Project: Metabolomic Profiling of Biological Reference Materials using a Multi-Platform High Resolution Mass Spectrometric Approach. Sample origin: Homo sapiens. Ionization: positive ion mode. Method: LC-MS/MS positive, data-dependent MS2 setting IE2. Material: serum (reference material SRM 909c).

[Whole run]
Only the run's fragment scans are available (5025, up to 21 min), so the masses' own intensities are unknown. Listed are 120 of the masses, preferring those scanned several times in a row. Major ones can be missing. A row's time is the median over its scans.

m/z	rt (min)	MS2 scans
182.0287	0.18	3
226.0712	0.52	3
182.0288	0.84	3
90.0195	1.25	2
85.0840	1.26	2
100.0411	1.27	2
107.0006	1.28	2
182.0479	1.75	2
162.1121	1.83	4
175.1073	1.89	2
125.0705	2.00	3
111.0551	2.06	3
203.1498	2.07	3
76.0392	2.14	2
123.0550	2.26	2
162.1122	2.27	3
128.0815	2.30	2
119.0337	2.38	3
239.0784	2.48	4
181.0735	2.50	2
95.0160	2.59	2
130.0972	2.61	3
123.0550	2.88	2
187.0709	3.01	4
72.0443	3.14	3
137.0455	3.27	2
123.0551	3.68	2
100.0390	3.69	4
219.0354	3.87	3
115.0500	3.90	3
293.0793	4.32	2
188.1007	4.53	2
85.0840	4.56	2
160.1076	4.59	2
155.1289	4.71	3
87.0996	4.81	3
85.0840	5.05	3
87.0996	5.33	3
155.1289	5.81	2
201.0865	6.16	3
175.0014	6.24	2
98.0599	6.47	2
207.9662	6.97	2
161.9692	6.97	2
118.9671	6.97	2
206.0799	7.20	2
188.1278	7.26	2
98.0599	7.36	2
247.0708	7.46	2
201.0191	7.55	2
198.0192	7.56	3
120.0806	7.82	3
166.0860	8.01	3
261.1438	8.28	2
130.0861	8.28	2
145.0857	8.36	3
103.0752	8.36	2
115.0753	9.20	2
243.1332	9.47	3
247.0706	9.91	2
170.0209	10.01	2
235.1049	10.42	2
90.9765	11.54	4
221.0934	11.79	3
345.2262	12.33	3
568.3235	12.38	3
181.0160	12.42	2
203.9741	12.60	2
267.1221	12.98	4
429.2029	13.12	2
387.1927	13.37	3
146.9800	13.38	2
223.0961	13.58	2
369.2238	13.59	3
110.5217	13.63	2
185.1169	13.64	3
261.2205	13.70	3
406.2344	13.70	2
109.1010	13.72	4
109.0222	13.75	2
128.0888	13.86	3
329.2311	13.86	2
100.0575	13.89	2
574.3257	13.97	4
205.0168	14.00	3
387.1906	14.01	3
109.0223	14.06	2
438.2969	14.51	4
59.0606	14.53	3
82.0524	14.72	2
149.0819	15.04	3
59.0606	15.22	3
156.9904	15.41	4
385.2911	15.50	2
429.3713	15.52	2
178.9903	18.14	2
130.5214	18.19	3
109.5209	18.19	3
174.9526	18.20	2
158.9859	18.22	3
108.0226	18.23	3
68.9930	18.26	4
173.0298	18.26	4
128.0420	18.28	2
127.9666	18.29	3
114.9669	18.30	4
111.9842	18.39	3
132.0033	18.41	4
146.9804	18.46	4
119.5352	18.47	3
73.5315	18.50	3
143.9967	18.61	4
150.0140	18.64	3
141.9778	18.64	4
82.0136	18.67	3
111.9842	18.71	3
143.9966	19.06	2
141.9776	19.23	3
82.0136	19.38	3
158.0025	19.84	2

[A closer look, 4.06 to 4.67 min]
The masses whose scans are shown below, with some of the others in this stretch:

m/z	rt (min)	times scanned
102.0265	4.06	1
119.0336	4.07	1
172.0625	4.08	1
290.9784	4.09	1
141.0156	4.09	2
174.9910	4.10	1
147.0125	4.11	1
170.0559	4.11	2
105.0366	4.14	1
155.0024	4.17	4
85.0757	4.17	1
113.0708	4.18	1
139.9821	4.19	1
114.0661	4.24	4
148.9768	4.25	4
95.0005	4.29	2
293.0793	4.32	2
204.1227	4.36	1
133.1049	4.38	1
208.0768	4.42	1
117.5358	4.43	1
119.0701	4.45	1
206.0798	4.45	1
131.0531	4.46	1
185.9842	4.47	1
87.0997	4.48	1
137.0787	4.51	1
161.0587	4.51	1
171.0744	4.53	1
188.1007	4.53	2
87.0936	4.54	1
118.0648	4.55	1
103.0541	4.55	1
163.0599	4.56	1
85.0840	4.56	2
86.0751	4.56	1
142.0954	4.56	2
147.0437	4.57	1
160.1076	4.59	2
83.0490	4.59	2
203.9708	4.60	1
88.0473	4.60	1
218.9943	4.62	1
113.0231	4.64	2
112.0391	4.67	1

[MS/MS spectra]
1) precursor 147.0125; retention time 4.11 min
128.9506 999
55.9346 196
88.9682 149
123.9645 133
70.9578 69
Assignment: Reads as inorganic or metal-containing ion. Estimated probability 0.80.

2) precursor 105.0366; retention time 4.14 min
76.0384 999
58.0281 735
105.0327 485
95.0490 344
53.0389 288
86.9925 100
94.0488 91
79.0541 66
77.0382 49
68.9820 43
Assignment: No confident formula. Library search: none.

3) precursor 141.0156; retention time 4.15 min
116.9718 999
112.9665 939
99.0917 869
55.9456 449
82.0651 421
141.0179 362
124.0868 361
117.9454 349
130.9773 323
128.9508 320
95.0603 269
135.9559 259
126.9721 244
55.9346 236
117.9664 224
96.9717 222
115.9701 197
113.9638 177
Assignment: Ion formula C4H6NaO4+; adduct and structure open. Another ion of the same compound would help confirm this. Much of the strong signal is not assigned to this ion.

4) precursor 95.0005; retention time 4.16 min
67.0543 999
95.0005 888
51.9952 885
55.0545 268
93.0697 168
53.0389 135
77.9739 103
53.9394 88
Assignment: Neutral losses: NH3 to 77.9739, HNCO to 51.9952. Ion formula CH4ClN2O+; adduct and structure open.

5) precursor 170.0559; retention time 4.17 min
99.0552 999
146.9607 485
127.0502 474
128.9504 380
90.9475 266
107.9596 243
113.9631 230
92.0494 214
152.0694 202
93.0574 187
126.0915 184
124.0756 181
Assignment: Neutral losses: HNCO to 127.0502. Ion C6H8N3O3+, likely [M+H]+ of C6H7N3O3; structure open.

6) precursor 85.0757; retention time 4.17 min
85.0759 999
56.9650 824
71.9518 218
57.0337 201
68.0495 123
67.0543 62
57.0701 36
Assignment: Neutral losses: NH3 to 68.0495. Tentative composition C4H9N2+.

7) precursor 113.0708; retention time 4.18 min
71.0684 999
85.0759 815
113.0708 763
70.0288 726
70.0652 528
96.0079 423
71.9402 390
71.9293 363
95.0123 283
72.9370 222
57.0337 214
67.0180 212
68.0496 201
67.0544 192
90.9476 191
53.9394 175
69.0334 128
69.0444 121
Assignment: Neutral losses: CO to 85.0759, HNCO to 70.0652, CH3NO to 68.0496. Ion C5H9N2O+, likely [M+H]+ of C5H8N2O; structure open.

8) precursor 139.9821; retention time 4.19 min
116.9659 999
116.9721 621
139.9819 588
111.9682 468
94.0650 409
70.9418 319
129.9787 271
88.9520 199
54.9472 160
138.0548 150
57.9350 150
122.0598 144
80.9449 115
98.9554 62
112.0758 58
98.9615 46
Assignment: Reads as inorganic or metal-containing ion. Estimated probability 0.80.

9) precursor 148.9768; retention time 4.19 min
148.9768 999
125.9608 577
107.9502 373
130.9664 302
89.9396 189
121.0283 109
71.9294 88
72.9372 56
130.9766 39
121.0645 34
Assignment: Reads as inorganic or metal-containing ion. Estimated probability 0.80.

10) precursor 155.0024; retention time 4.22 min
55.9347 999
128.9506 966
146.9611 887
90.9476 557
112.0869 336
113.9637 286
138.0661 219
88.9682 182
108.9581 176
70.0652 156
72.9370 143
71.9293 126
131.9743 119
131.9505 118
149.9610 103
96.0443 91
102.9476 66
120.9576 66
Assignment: Reads as inorganic or metal-containing ion. Estimated probability 0.80.

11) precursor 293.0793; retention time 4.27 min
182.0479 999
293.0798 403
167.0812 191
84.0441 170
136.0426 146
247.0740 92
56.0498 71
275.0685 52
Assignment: [M+H]+ of C10H16N2O6S; a weak lead is CS(=O)(=O)CCC(NC(=O)C1CCC(=O)N1)C(=O)O or something close to it. Estimated probability 0.52. Likely class: Carboxylic acids and derivatives.
Possible structures (probability):
  CS(=O)(=O)CCC(NC(=O)C1CCC(=O)N1)C(=O)O as [M+H]+ 41%
  CS(=O)(=O)CCC(NC(=O)C(N)CCC(=O)O)C(=O)O as [M+H-H2O]+ 15%
  other 44%

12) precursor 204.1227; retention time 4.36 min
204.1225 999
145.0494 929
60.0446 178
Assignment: Neutral losses: C3H9N to 145.0494. Tentative composition C9H18NO4+. Estimated probability 0.88.

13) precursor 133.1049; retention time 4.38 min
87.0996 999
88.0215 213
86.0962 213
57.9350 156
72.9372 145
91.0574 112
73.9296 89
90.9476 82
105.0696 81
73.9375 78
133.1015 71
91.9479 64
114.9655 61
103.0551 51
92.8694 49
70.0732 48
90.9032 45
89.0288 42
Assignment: Neutral losses: C3H6 to 91.0574, CH2O2 to 87.0996. Ion formula C6H14NO2+; adduct and structure open. The selected precursor is its M+1 isotope peak.

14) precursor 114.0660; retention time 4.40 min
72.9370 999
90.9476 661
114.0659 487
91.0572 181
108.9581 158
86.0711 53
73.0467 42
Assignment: Ion formula C4H8N3O+; adduct and structure open. This scan alone may not settle the call. Much of the strong signal is not assigned to this ion.

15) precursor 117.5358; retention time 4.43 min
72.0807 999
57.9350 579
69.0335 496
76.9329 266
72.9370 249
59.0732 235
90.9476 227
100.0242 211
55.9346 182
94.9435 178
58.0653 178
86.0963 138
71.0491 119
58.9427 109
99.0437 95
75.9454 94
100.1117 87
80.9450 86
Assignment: No confident formula. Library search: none.

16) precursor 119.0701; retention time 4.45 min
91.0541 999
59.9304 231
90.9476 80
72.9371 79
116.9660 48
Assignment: Tentative composition C5H11O3+. Another ion of the same compound would help confirm this. Much of the strong signal is not assigned to this ion.

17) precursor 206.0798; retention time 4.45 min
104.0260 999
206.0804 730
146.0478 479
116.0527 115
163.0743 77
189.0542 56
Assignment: Tentative composition C6H13ClN5O+. Estimated probability 0.57.

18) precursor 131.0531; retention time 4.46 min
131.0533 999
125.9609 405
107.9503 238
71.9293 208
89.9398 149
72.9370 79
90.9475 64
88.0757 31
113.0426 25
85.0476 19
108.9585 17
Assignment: Reads as inorganic or metal-containing ion. Estimated probability 0.80.

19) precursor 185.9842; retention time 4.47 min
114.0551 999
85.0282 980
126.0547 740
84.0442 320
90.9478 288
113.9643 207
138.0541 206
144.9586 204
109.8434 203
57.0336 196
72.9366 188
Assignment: No confident formula. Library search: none.

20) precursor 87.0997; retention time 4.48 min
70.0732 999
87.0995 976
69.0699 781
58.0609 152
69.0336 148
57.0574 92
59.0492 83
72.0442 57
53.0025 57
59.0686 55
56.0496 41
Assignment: Neutral losses: NH3 to 70.0732. Ion formula C5H12N+; adduct and structure open. The selected precursor is its M+1 isotope peak.

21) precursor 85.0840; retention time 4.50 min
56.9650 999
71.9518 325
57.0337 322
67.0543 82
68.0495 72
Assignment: Ion formula C5H10N+; adduct and structure open. The selected precursor is its M+1 isotope peak.

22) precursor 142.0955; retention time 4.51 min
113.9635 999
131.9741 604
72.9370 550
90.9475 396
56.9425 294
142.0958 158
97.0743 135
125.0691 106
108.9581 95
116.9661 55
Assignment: Reads as inorganic or metal-containing ion. Estimated probability 0.80.

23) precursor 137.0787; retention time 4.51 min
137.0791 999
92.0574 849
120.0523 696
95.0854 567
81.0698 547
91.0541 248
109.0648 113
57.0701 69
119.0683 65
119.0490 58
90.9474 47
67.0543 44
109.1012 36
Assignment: Neutral losses: NH3 to 120.0523, CH3NO to 92.0574. Ion formula C8H10NO+; adduct and structure open. The selected precursor is its M+1 isotope peak.

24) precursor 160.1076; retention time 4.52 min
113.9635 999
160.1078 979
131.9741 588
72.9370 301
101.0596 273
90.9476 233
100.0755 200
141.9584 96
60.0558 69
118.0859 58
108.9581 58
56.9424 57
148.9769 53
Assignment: Ion C6H14N3O2+, likely [M+H]+ of C6H13N3O2; structure open. Much of the strong signal is not assigned to this ion.

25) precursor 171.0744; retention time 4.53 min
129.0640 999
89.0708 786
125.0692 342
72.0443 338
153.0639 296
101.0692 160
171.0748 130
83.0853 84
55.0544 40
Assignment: Neutral losses: H2O to 153.0639, C2H2O to 129.0640, CH2O2 to 125.0692. By mass alone: 89.0708 C3H9N2O+, 72.0443 C3H6NO+. No confident formula. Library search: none.

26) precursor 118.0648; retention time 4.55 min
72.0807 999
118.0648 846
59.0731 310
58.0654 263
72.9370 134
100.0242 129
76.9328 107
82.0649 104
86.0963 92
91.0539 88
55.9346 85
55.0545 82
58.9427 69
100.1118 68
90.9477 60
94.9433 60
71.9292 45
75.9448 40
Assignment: Ion formula C8H8N+; adduct and structure open. This scan alone may not settle the call.

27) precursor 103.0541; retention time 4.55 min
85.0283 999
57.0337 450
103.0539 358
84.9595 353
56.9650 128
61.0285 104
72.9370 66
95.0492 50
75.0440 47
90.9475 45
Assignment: Ion formula C8H7+; adduct and structure open. This scan alone may not settle the call. Much of the strong signal is not assigned to this ion.

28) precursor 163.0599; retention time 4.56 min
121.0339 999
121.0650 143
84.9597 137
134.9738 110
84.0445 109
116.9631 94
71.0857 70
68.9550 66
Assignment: By mass alone: 84.0445 C4H6NO+. No confident formula. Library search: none.

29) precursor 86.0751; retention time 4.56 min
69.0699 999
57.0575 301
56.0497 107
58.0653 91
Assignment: No confident formula. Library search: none.

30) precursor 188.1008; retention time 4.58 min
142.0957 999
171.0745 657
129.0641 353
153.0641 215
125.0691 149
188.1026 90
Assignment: Neutral losses: NH3 to 171.0745, H2O + NH3 to 153.0641, CH2O2 to 142.0957. No confident formula. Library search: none.

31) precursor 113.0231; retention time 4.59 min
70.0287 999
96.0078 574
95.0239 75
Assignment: Tentative composition C5H5O3+.

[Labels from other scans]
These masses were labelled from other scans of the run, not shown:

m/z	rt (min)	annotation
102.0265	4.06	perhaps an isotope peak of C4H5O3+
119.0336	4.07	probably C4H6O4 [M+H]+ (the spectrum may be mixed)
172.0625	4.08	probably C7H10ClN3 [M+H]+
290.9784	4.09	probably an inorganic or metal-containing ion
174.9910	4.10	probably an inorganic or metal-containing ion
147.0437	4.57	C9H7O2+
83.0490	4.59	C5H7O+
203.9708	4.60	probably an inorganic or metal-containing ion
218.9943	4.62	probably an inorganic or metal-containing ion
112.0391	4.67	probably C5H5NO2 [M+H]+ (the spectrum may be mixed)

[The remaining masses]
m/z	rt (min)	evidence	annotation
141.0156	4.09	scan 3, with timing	probably [M+Na]+ of the molecule that gives 119.0336 (C4H6O4)
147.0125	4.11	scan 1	probably an inorganic or metal-containing ion
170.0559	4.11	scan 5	probably C6H7N3O3 [M+H]+
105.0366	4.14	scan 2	no label
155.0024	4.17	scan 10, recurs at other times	probably an inorganic or metal-containing ion (perhaps background, or a peak's tail)
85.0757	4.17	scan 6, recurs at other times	tentatively C4H9N2+ (perhaps background, or a peak's tail)
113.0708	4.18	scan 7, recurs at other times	probably C5H8N2O [M+H]+ (perhaps background, or a peak's tail)
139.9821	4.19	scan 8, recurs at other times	probably an inorganic or metal-containing ion (perhaps background, or a peak's tail)
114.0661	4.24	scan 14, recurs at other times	probably C4H8N3O+ (the spectrum may be mixed) (perhaps background, or a peak's tail)
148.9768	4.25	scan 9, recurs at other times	probably an inorganic or metal-containing ion (perhaps background, or a peak's tail)
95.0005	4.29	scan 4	probably CH4ClN2O+
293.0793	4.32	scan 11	tentatively CS(=O)(=O)CCC(NC(=O)C1CCC(=O)N1)C(=O)O or an isomer, C10H16N2O6S [M+H]+
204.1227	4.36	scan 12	tentatively C9H18NO4+
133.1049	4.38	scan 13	perhaps an isotope peak of C6H14NO2+
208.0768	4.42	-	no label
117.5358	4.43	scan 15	no label
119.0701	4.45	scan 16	tentatively C5H11O3+ (the spectrum may be mixed)
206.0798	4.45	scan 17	tentatively C6H13ClN5O+
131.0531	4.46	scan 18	probably an inorganic or metal-containing ion
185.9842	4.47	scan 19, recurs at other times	no label (perhaps background, or a peak's tail)
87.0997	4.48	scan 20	perhaps an isotope peak of C5H12N+
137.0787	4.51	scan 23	perhaps an isotope peak of C8H10NO+
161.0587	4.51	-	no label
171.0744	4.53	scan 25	no label
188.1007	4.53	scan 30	no label
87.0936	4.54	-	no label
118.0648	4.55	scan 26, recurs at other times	probably C8H8N+ (perhaps background, or a peak's tail)
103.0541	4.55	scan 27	probably C8H7+ (the spectrum may be mixed)
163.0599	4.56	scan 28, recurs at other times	no label (perhaps background, or a peak's tail)
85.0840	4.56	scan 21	perhaps an isotope peak of C5H10N+
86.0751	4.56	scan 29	no label
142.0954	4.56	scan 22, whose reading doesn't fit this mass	no label
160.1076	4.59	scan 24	probably C6H13N3O2 [M+H]+ (the spectrum may be mixed)
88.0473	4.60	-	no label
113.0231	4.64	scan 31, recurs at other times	tentatively C5H5O3+ (perhaps background, or a peak's tail)

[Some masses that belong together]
- At 4.07 min, 2 masses probably come from one molecule, C4H6O4: 119.0336 [M+H]+ and 141.0156 [M+Na]+.